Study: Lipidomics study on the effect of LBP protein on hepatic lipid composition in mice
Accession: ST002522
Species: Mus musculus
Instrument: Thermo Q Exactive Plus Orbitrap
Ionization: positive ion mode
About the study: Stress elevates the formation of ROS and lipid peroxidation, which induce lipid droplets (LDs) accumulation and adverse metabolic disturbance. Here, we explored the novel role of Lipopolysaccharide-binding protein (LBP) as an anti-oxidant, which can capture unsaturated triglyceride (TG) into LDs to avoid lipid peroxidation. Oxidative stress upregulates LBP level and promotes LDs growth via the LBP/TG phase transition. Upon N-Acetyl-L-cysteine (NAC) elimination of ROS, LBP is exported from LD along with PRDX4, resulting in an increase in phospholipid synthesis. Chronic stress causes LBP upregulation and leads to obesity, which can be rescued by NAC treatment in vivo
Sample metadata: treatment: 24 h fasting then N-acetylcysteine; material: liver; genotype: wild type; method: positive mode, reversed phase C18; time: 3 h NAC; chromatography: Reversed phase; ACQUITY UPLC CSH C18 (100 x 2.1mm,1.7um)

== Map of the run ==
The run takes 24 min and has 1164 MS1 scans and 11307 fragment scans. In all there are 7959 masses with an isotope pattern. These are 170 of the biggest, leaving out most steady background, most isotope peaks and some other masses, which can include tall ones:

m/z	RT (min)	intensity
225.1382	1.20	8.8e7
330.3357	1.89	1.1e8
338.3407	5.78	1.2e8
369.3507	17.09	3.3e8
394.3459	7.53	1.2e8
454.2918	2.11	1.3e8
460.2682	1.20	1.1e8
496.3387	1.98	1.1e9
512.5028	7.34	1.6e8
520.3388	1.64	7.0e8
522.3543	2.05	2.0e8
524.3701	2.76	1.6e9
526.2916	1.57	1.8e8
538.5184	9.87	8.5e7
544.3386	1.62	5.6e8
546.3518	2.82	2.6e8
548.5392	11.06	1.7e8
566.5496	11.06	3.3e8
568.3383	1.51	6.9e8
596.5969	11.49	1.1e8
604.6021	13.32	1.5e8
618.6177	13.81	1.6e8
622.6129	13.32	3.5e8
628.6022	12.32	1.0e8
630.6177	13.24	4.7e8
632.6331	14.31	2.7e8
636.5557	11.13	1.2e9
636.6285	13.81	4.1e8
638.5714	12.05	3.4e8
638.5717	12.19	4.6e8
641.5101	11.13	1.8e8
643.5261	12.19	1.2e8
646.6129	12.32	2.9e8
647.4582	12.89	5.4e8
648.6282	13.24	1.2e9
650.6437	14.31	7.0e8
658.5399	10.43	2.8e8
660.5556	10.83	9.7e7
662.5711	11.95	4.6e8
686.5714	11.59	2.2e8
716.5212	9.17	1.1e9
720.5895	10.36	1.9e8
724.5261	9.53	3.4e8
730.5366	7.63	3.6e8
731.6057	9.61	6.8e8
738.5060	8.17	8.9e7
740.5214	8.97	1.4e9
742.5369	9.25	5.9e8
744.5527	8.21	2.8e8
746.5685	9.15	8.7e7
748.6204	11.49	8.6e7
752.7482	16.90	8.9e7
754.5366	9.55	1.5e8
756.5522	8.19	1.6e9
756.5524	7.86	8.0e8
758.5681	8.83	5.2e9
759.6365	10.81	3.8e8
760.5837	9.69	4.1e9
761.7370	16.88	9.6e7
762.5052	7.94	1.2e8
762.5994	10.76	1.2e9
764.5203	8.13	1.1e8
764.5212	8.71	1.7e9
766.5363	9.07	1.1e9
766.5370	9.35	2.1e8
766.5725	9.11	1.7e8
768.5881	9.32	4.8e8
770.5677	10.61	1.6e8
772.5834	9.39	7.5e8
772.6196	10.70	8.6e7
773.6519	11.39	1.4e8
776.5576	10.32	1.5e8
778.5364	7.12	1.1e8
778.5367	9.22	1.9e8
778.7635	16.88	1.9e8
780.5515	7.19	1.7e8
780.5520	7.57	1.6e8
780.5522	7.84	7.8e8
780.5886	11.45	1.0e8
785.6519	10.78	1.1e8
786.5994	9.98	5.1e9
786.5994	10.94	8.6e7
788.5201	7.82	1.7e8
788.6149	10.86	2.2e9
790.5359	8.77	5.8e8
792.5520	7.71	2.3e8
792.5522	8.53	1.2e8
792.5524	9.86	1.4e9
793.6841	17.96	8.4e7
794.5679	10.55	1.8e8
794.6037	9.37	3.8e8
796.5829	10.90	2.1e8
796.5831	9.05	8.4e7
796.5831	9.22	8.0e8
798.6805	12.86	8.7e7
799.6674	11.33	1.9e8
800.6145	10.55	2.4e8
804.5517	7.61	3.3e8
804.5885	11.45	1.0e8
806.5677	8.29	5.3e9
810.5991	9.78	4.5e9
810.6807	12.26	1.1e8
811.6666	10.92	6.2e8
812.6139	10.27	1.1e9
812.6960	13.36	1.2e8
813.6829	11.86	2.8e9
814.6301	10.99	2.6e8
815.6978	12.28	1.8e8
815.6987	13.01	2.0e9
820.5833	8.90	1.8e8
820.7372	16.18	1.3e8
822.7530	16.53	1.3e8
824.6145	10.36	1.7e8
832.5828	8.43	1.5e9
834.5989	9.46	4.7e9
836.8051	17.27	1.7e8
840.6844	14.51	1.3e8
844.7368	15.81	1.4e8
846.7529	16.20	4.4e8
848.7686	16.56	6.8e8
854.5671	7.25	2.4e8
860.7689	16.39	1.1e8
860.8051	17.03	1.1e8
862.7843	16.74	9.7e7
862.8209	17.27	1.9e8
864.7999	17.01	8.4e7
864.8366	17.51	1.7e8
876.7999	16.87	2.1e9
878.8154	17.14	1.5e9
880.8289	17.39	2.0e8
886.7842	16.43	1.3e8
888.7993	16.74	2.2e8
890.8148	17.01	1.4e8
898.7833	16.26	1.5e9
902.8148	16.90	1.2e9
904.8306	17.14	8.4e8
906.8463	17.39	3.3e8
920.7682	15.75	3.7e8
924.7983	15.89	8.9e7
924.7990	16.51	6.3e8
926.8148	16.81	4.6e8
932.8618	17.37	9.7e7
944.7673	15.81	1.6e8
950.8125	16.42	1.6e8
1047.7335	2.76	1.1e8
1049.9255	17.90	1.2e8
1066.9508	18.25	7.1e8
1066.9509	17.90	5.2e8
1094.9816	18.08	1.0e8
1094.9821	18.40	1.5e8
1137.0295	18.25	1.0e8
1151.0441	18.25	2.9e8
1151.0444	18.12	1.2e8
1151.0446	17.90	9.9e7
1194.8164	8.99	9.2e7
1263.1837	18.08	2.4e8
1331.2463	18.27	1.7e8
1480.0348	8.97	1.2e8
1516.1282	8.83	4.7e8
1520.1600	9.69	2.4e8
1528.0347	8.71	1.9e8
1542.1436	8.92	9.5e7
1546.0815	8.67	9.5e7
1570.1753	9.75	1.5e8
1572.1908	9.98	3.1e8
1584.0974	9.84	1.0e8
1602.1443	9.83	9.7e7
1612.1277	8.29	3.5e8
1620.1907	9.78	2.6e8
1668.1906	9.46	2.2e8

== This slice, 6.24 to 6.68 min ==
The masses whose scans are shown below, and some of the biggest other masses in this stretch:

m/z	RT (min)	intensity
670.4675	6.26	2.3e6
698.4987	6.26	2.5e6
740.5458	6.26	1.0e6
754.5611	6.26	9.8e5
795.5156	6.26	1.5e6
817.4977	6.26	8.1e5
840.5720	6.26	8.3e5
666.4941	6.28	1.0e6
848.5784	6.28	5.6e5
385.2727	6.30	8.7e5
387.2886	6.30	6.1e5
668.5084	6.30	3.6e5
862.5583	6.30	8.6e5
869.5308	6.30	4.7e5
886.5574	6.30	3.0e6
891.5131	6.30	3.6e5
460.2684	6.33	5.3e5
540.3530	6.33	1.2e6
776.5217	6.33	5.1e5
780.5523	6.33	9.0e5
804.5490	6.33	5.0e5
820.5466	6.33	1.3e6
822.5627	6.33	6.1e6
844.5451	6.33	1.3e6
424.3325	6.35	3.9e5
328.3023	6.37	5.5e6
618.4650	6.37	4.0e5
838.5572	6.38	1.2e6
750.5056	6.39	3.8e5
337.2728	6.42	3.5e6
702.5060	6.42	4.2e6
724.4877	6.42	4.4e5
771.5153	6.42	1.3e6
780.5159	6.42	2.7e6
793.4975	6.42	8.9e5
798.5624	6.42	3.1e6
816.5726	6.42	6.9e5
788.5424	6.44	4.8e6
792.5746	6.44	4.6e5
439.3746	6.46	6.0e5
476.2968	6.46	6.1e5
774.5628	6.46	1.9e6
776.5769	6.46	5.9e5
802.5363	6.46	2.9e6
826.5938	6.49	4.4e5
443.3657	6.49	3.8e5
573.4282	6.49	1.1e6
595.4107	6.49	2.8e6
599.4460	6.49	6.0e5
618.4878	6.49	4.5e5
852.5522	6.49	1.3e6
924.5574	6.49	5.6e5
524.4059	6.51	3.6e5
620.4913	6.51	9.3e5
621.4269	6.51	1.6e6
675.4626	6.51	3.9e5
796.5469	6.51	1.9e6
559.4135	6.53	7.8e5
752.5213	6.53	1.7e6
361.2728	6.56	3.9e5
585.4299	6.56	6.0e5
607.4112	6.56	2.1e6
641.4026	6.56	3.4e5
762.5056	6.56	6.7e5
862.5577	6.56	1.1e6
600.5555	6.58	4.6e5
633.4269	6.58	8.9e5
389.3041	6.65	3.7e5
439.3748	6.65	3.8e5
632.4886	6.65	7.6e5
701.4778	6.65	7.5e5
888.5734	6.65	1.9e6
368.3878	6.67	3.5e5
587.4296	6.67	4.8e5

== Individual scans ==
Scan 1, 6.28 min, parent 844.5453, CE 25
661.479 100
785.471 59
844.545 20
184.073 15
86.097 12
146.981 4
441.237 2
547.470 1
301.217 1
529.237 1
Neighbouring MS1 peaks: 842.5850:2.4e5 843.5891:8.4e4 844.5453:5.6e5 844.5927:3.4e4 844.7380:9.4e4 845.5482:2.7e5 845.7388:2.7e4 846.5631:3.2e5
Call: Probably PC 38:6;O, C46H80NO9P, as [M+Na]+.
Peaks:
844.545 precursor
785.471 C43H71NaO9P+ (loss of C3H9N)
146.981 C2H5NaO4P+
86.097 C5H12N+

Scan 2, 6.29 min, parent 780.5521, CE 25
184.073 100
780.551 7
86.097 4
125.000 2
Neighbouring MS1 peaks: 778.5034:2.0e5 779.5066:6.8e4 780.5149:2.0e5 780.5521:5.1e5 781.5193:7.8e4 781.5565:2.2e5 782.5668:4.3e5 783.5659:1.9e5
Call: Ion formula C42H80NNaO8P+; adduct and structure open. Class: Glycerophospholipids. This ion alone may not settle the call.
Peaks:
780.551 precursor
86.097 C5H12N+

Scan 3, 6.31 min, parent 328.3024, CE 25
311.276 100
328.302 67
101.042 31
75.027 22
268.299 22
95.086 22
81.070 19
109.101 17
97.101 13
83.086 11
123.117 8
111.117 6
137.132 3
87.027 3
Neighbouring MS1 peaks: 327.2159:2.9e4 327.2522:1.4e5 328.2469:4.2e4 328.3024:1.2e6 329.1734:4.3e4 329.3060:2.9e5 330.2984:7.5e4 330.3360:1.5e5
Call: By mass alone: 123.117 C9H15+, 111.117 C8H15+, 109.101 C8H13+, 97.101 C7H13+, 95.086 C7H11+, 83.086 C6H11+, 81.070 C6H9+. Formula candidates: C20H42NS+ 0.33.

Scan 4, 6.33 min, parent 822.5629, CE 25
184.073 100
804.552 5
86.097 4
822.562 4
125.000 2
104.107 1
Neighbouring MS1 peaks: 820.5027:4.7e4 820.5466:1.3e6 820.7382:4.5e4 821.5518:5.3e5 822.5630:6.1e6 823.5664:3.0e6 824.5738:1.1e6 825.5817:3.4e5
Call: Comes out with scan 1, and the two masses fit one molecule, C46H80NO9P, as [M+Na]+ there and [M+H]+ here. Probably PC 38:6;O, C46H80NO9P, as [M+H]+.
Peaks:
822.562 precursor
804.552 C46H79NO8P+ (loss of H2O)
184.073 C5H15NO4P+
86.097 C5H12N+

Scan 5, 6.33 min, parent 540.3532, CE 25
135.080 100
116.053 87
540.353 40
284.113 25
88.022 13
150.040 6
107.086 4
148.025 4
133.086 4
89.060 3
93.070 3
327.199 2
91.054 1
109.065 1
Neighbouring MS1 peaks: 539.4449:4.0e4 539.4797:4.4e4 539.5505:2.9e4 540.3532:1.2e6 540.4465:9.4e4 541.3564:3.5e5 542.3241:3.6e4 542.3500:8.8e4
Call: Formula candidates: C30H54NO3S2+ 0.13.

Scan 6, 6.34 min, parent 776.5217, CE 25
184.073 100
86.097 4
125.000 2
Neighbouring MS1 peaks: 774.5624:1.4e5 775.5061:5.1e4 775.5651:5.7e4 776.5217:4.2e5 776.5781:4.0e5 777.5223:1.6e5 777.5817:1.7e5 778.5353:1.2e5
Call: C44H75NO8P+; most likely C44H74NO8P as [M+H]+. No structure assigned. Class: Glycerophospholipids.
Peaks:
184.073 C5H15NO4P+
86.097 C5H12N+

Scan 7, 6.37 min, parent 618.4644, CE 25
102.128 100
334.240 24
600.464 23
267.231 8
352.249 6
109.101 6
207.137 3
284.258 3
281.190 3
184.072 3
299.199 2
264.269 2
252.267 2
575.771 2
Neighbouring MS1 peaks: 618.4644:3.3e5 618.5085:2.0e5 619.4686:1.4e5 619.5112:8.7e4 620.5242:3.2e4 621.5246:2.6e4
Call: By mass alone: 109.101 C8H13+, 102.128 C6H16N+.

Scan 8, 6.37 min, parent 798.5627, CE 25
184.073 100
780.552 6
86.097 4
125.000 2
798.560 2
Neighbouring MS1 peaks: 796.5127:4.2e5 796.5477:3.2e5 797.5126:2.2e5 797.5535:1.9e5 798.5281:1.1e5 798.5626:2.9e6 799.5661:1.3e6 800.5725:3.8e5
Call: Lipid PC 36:4;O (C44H80NO9P, [M+H]+); chains and positions are not fixed.
Peaks:
798.560 precursor
780.552 C44H79NO8P+ (loss of H2O)
184.073 C5H15NO4P+

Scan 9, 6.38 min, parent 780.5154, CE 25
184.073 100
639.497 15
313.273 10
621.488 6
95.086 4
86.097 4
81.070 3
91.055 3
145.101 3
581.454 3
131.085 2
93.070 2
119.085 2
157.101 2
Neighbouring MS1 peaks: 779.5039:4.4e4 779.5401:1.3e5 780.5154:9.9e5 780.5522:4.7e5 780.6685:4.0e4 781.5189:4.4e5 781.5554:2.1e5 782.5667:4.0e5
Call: Ion formula C43H75NO9P+; adduct and structure open. Class: Glycerophospholipids.
Peaks:
184.073 C5H15NO4P+
95.086 C7H11+

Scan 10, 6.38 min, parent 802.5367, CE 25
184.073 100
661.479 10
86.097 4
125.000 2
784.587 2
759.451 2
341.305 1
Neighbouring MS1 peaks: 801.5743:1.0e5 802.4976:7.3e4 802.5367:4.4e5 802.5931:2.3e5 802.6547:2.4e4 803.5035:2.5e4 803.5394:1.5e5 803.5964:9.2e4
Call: C46H77NO8P+; most likely C46H76NO8P as [M+H]+. No structure assigned. Class: Glycerophospholipids.
Peaks:
184.073 C5H15NO4P+
86.097 C5H12N+

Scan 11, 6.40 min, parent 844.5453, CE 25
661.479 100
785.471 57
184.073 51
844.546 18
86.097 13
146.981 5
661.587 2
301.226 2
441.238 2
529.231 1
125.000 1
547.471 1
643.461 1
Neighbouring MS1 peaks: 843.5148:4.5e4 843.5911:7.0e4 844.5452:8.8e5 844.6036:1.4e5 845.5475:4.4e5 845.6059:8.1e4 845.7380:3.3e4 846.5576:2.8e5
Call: Probably PC 38:6;O, C46H80NO9P, as [M+Na]+.
Peaks:
844.546 precursor
785.471 C43H71NaO9P+ (loss of C3H9N)
146.981 C2H5NaO4P+
86.097 C5H12N+

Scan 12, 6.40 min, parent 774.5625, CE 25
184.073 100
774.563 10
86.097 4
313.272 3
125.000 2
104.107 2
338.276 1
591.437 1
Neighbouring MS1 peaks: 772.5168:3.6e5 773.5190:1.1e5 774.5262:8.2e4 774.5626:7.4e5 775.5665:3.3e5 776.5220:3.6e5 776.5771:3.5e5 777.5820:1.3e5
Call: Probably PC 34:2;O, C42H80NO9P, as [M+H]+.
Peaks:
774.563 precursor
184.073 C5H15NO4P+

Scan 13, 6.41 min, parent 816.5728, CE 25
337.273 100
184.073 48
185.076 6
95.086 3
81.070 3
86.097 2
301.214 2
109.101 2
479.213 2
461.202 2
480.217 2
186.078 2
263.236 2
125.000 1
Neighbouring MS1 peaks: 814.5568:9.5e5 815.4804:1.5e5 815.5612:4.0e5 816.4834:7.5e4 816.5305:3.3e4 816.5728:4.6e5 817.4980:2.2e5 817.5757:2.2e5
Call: Ion formula C44H83NO10P+; adduct and structure open.

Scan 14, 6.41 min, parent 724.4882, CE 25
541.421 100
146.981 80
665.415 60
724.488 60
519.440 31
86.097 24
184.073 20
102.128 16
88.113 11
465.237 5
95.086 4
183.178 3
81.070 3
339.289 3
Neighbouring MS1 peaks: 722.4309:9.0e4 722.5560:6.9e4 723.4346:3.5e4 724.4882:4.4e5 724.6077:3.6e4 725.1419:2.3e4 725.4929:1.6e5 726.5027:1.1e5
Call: Lipid PC 30:2 (C38H72NO8P, [M+Na]+); chains and positions are not fixed.
Peaks:
724.488 precursor
665.415 C35H63NaO8P+ (loss of C3H9N)
465.237 C23H39NaO6P+
146.981 C2H5NaO4P+
102.128 C6H16N+
95.086 C7H11+
88.113 C5H14N+
86.097 C5H12N+

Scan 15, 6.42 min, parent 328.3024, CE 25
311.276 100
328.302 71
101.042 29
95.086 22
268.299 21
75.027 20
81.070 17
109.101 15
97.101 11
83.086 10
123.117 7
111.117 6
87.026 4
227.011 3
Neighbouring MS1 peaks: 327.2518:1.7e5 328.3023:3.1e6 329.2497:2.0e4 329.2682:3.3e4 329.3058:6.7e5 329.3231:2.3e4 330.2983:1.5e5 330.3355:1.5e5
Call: Ion formula C20H42NS+; adduct and structure open.
Peaks:
328.302 precursor
311.276 C20H39S+ (loss of NH3)
123.117 C9H15+
111.117 C8H15+
109.101 C8H13+
101.042 C5H9S+
97.101 C7H13+
95.086 C7H11+
87.026 C4H7S+
83.086 C6H11+
81.070 C6H9+
75.027 C3H7S+

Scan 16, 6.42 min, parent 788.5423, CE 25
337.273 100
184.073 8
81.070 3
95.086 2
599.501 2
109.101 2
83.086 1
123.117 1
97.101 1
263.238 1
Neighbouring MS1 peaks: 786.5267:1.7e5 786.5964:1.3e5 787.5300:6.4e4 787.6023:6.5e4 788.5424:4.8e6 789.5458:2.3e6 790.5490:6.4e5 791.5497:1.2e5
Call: Ion formula C42H79NO10P+; adduct and structure open.

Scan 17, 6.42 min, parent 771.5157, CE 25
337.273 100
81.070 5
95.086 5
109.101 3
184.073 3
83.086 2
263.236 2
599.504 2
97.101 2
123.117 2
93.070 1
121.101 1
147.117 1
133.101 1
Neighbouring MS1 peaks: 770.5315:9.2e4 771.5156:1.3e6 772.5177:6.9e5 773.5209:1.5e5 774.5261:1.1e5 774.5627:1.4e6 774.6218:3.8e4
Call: Elutes with scan 16, and the two masses fit one molecule, C42H75O10P, as [M+NH4]+ there and [M+H]+ here. So this ion is probably C42H76O10P+.

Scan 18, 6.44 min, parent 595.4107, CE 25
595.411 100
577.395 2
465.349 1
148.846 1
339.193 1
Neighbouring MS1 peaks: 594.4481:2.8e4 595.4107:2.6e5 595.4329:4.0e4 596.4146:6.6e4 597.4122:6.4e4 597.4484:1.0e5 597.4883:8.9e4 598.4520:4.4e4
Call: Ion formula C31H60N2NaO5S+; adduct and structure open. This ion alone may not settle the call.

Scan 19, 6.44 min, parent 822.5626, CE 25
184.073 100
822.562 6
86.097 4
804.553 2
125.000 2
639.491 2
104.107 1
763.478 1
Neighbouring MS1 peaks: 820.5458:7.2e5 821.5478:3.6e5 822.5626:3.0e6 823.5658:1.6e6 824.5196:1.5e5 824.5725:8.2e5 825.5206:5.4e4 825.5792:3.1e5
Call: Appears at about the same time as scan 1, and the two masses fit one molecule, C46H80NO9P, as [M+Na]+ there and [M+H]+ here. The ion is then C46H81NO9P+.
Peaks:
822.562 precursor
184.073 C5H15NO4P+
86.097 C5H12N+

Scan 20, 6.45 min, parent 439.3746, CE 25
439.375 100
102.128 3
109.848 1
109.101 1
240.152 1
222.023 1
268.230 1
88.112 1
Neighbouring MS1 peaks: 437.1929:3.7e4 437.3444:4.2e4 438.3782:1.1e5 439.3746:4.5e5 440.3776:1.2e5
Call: By mass alone: 109.101 C8H13+, 102.128 C6H16N+, 88.112 C5H14N+.

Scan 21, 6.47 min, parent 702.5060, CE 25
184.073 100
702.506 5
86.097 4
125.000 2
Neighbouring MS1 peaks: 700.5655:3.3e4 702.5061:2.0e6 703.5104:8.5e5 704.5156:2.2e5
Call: Appears at about the same time as scan 14, and together they fit one molecule, C38H72NO8P, as [M+Na]+ there and [M+H]+ here. The ion is then C38H73NO8P+.
Peaks:
702.506 precursor
184.073 C5H15NO4P+

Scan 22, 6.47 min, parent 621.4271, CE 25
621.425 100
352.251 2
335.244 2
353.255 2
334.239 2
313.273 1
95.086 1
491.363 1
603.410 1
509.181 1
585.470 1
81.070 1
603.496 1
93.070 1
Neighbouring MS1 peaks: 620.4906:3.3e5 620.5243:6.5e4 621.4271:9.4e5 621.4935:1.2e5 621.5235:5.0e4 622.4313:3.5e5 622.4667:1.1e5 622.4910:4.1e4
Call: C33H62N2NaO5S+; most likely C33H62N2O5S as [M+Na]+. No structure assigned. Class: Fatty Acyls. This ion alone may not settle the call.
Peaks:
621.425 precursor
334.239 C20H32NO3+
313.273 C19H37O3+
95.086 C7H11+
93.070 C7H9+
81.070 C6H9+

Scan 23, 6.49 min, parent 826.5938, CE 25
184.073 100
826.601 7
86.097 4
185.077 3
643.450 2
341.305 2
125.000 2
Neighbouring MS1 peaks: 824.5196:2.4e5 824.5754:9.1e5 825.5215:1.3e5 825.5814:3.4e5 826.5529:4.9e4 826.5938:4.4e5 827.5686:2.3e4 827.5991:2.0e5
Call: Probably PC 38:4;O, C46H84NO9P, as [M+H]+.
Peaks:
826.601 precursor
184.073 C5H15NO4P+
86.097 C5H12N+

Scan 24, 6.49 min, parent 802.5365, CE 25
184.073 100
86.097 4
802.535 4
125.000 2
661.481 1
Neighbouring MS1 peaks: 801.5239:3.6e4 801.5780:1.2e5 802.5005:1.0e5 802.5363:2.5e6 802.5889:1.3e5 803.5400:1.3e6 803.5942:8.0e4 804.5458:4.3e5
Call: C46H77NO8P+; most likely C46H76NO8P as [M+H]+. No structure assigned. Class: Glycerophospholipids.
Peaks:
802.535 precursor
184.073 C5H15NO4P+
86.097 C5H12N+

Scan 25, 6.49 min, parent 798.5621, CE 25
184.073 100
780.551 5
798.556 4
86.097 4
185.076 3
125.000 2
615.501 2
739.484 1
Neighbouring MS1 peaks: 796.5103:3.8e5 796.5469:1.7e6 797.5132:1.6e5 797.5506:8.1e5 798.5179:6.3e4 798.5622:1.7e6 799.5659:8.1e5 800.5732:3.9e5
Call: Lipid PC 36:4;O (C44H80NO9P, [M+H]+); chains and positions are not fixed.
Peaks:
798.556 precursor
184.073 C5H15NO4P+
86.097 C5H12N+

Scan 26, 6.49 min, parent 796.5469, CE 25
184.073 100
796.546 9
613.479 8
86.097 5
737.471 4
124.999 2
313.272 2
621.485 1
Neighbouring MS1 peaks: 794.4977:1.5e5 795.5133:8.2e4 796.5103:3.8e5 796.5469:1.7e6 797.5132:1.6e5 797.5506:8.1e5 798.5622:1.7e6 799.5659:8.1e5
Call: Tentative composition C42H80NNaO9P+. This ion alone may not settle the call.
Peaks:
796.546 precursor
737.471 C39H71NaO9P+ (loss of C3H9N)
86.097 C5H12N+

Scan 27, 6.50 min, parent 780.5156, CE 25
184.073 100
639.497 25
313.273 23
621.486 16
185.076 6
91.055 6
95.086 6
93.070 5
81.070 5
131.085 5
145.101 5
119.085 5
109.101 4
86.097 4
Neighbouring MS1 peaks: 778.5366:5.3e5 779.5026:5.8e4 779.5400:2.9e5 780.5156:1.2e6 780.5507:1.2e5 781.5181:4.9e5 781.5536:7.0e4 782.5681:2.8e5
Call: Ion formula C43H75NO9P+; adduct and structure open. Class: Glycerophospholipids.
Peaks:
313.273 C19H37O3+
184.073 C5H15NO4P+
145.101 C11H13+
131.085 C10H11+
119.085 C9H11+
109.101 C8H13+
95.086 C7H11+
93.070 C7H9+
91.055 C7H7+
86.097 C5H12N+
81.070 C6H9+

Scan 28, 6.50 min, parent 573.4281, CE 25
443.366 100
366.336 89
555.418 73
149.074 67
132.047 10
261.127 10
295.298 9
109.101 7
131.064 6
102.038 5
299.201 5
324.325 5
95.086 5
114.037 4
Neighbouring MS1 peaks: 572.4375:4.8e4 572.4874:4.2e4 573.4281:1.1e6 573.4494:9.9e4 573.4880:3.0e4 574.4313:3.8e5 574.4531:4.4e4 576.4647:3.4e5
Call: C31H61N2O5S+; most likely C31H60N2O5S as [M+H]+. No structure assigned. Class: Fatty Acyls.
Peaks:
555.418 C31H59N2O4S+ (loss of H2O)
366.336 C23H44NO2+
324.325 C21H42NO+
299.201 C20H27O2+
149.074 C5H13N2OS+
132.047 C5H10NOS+
131.064 C5H11N2S+
114.037 C5H8NS+
109.101 C8H13+
102.038 C4H8NS+
95.086 C7H11+
Chance of each structure for C31H60N2O5S [M+H]+:
CCCCCCCCCCCCCCCCCCCC(=O)SCCNC(=O)CCNC(=O)C(O)C(C)(C)CO (in silico), p=21%
not listed, p=79%

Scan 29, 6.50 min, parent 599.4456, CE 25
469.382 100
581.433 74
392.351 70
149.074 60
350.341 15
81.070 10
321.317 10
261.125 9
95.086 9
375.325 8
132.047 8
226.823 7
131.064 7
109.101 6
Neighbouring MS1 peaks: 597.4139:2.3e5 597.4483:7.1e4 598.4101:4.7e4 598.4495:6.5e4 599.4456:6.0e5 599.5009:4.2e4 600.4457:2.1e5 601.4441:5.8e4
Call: Comes out with scan 22, and the two masses fit one molecule, C33H62N2O5S, as [M+Na]+ there and [M+H]+ here. That would make the ion C33H63N2O5S+.
Peaks:
581.433 C33H61N2O4S+ (loss of H2O)
375.325 C25H43O2+
321.317 C22H41O+
149.074 C5H13N2OS+
132.047 C5H10NOS+
131.064 C5H11N2S+
109.101 C8H13+
95.086 C7H11+
81.070 C6H9+
Chance of each structure for C33H62N2O5S [M+H]+:
CCCCCCCCC=CCCCCCCCCCCCC(=O)SCCNC(=O)CCNC(=O)C(O)C(C)(C)CO (in silico), p=19%
not listed, p=81%

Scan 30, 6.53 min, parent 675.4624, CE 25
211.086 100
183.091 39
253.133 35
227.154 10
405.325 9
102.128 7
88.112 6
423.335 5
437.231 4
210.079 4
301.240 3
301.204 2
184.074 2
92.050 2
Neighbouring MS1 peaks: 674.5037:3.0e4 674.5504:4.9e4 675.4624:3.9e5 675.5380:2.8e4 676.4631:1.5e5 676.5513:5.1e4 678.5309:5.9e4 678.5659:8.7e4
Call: By mass alone: 102.128 C6H16N+, 88.112 C5H14N+.

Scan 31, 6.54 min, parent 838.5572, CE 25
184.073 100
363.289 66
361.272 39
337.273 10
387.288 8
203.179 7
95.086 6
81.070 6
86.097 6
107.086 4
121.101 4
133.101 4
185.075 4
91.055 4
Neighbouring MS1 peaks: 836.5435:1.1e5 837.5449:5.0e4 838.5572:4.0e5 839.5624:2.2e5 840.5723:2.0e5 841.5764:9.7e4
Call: C46H81NO10P+; most likely C46H80NO10P as [M+H]+. No structure assigned. Class: Glycerophospholipids.
Peaks:
363.289 C23H39O3+
337.273 C21H37O3+
203.179 C15H23+
184.073 C5H15NO4P+
121.101 C9H13+
107.086 C8H11+
95.086 C7H11+
86.097 C5H12N+
81.070 C6H9+

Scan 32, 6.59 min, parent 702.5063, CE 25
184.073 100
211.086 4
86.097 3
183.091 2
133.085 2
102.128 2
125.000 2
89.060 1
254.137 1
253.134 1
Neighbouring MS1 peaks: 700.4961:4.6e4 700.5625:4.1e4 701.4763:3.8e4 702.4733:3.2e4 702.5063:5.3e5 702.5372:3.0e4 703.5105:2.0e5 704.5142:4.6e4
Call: Comes out with scan 14, and the two masses fit one molecule, C38H72NO8P, as [M+Na]+ there and [M+H]+ here. [M+H]+ of PC 30:2, C38H72NO8P (rule-based lipid annotation).
Peaks:
184.073 C5H15NO4P+

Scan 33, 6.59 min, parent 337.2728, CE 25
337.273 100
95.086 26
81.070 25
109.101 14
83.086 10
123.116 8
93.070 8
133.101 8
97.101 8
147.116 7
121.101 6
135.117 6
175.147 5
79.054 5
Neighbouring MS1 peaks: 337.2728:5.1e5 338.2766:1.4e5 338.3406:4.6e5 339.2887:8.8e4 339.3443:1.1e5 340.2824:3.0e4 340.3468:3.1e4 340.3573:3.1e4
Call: Ion formula C21H37O3+; adduct and structure open. Possibly formed in the source.
Peaks:
337.273 precursor
147.116 C11H15+
135.117 C10H15+
133.101 C10H13+
123.116 C9H15+
121.101 C9H13+
109.101 C8H13+
97.101 C7H13+
95.086 C7H11+
93.070 C7H9+
83.086 C6H11+
81.070 C6H9+
79.054 C6H7+

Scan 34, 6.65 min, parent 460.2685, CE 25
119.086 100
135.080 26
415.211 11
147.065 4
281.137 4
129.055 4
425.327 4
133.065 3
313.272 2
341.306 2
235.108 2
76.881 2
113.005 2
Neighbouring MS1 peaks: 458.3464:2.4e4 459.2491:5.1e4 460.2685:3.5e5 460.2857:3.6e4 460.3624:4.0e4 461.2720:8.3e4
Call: Mass differences fit C2H7N to 415.211. By mass alone: 119.086 C9H11+.

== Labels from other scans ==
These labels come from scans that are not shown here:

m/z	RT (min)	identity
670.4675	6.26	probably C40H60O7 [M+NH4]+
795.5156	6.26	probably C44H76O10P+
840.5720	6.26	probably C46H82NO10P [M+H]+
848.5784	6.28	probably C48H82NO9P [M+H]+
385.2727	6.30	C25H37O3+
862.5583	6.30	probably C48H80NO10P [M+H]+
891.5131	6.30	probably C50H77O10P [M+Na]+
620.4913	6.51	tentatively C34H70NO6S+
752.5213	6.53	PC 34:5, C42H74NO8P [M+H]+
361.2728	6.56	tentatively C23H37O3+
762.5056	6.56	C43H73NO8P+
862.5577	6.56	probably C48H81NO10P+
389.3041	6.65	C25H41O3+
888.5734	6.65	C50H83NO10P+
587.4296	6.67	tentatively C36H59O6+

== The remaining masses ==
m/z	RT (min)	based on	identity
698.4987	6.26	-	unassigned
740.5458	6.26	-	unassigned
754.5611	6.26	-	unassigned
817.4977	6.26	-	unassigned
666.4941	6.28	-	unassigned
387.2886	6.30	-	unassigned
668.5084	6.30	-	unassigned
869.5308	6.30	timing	probably [M+H]+ of the molecule that gives 891.5131 (C50H77O10P)
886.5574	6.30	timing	probably [M+NH4]+ of the molecule that gives 891.5131 (C50H77O10P)
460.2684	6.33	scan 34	unassigned
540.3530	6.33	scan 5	unassigned
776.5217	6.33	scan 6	probably C44H74NO8P [M+H]+
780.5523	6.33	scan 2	probably C42H80NNaO8P+
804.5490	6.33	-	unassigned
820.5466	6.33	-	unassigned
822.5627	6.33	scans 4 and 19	likely PC 38:6;O, C46H80NO9P [M+H]+
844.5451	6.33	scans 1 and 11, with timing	probably [M+Na]+ of the molecule that gives 822.5627 (likely PC 38:6;O)
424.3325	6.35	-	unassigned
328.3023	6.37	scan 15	C20H42NS+
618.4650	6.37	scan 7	unassigned
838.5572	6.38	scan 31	probably C46H80NO10P [M+H]+
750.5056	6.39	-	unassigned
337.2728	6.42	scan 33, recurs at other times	C21H37O3+ (perhaps background, or a peak's tail)
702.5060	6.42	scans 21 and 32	PC 30:2, C38H72NO8P [M+H]+
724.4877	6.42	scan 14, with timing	probably [M+Na]+ of the molecule that gives 702.5060 (PC 30:2)
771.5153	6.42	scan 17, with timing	probably [M+H]+ of the molecule that gives 788.5424 (C42H75O10P)
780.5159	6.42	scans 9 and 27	C43H75NO9P+
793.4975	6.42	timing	probably [M+Na]+ of the molecule that gives 788.5424 (C42H75O10P)
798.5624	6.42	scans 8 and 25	PC 36:4;O, C44H80NO9P [M+H]+
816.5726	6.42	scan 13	probably C44H83NO10P+
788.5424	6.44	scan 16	probably C42H79NO10P+, which with 771.5153 and 793.4975 fits [M+NH4]+ of C42H75O10P
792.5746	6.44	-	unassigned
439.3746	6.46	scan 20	unassigned
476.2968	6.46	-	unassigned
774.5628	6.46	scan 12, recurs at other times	likely PC 34:2;O, C42H80NO9P [M+H]+ (perhaps background, or a peak's tail)
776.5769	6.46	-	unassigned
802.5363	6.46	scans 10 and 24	probably C46H76NO8P [M+H]+
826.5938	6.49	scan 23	likely PC 38:4;O, C46H84NO9P [M+H]+
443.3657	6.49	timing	probably an in-source fragment of the molecule that gives 573.4282 (C31H60N2O5S)
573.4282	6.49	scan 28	probably C31H60N2O5S [M+H]+
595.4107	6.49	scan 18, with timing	probably [M+Na]+ of the molecule that gives 573.4282 (C31H60N2O5S)
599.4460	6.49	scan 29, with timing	probably [M+H]+ of the molecule that gives 621.4269 (C33H62N2O5S)
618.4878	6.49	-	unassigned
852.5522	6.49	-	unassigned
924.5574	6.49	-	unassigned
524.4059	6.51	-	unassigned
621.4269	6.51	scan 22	probably C33H62N2O5S [M+Na]+
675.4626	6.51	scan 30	unassigned
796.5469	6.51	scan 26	tentatively C42H80NNaO9P+
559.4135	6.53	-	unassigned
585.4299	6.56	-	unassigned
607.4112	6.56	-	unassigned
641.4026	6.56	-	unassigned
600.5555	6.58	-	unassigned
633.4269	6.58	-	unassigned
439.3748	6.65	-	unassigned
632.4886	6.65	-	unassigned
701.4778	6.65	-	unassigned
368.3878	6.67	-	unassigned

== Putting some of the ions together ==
- At 6.30 min, 3 masses probably come from one molecule, C50H77O10P: 891.5131 [M+Na]+, 869.5308 [M+H]+ and 886.5574 [M+NH4]+.
- At 6.33 min, 2 masses probably come from one molecule, likely PC 38:6;O (C46H80NO9P): 822.5627 [M+H]+ and 844.5451 [M+Na]+.
- At 6.42 min, 2 masses probably come from one molecule, PC 30:2 (C38H72NO8P): 702.5060 [M+H]+ and 724.4877 [M+Na]+.
- At 6.44 min, 3 masses probably come from one molecule, C42H75O10P: 788.5424 [M+NH4]+, 771.5153 [M+H]+ and 793.4975 [M+Na]+.
- At 6.49 min, 3 masses probably come from one molecule, C31H60N2O5S: 573.4282 [M+H]+, 595.4107 [M+Na]+ and 443.3657 fragment.
- At 6.51 min, 2 masses probably come from one molecule, C33H62N2O5S: 621.4269 [M+Na]+ and 599.4460 [M+H]+.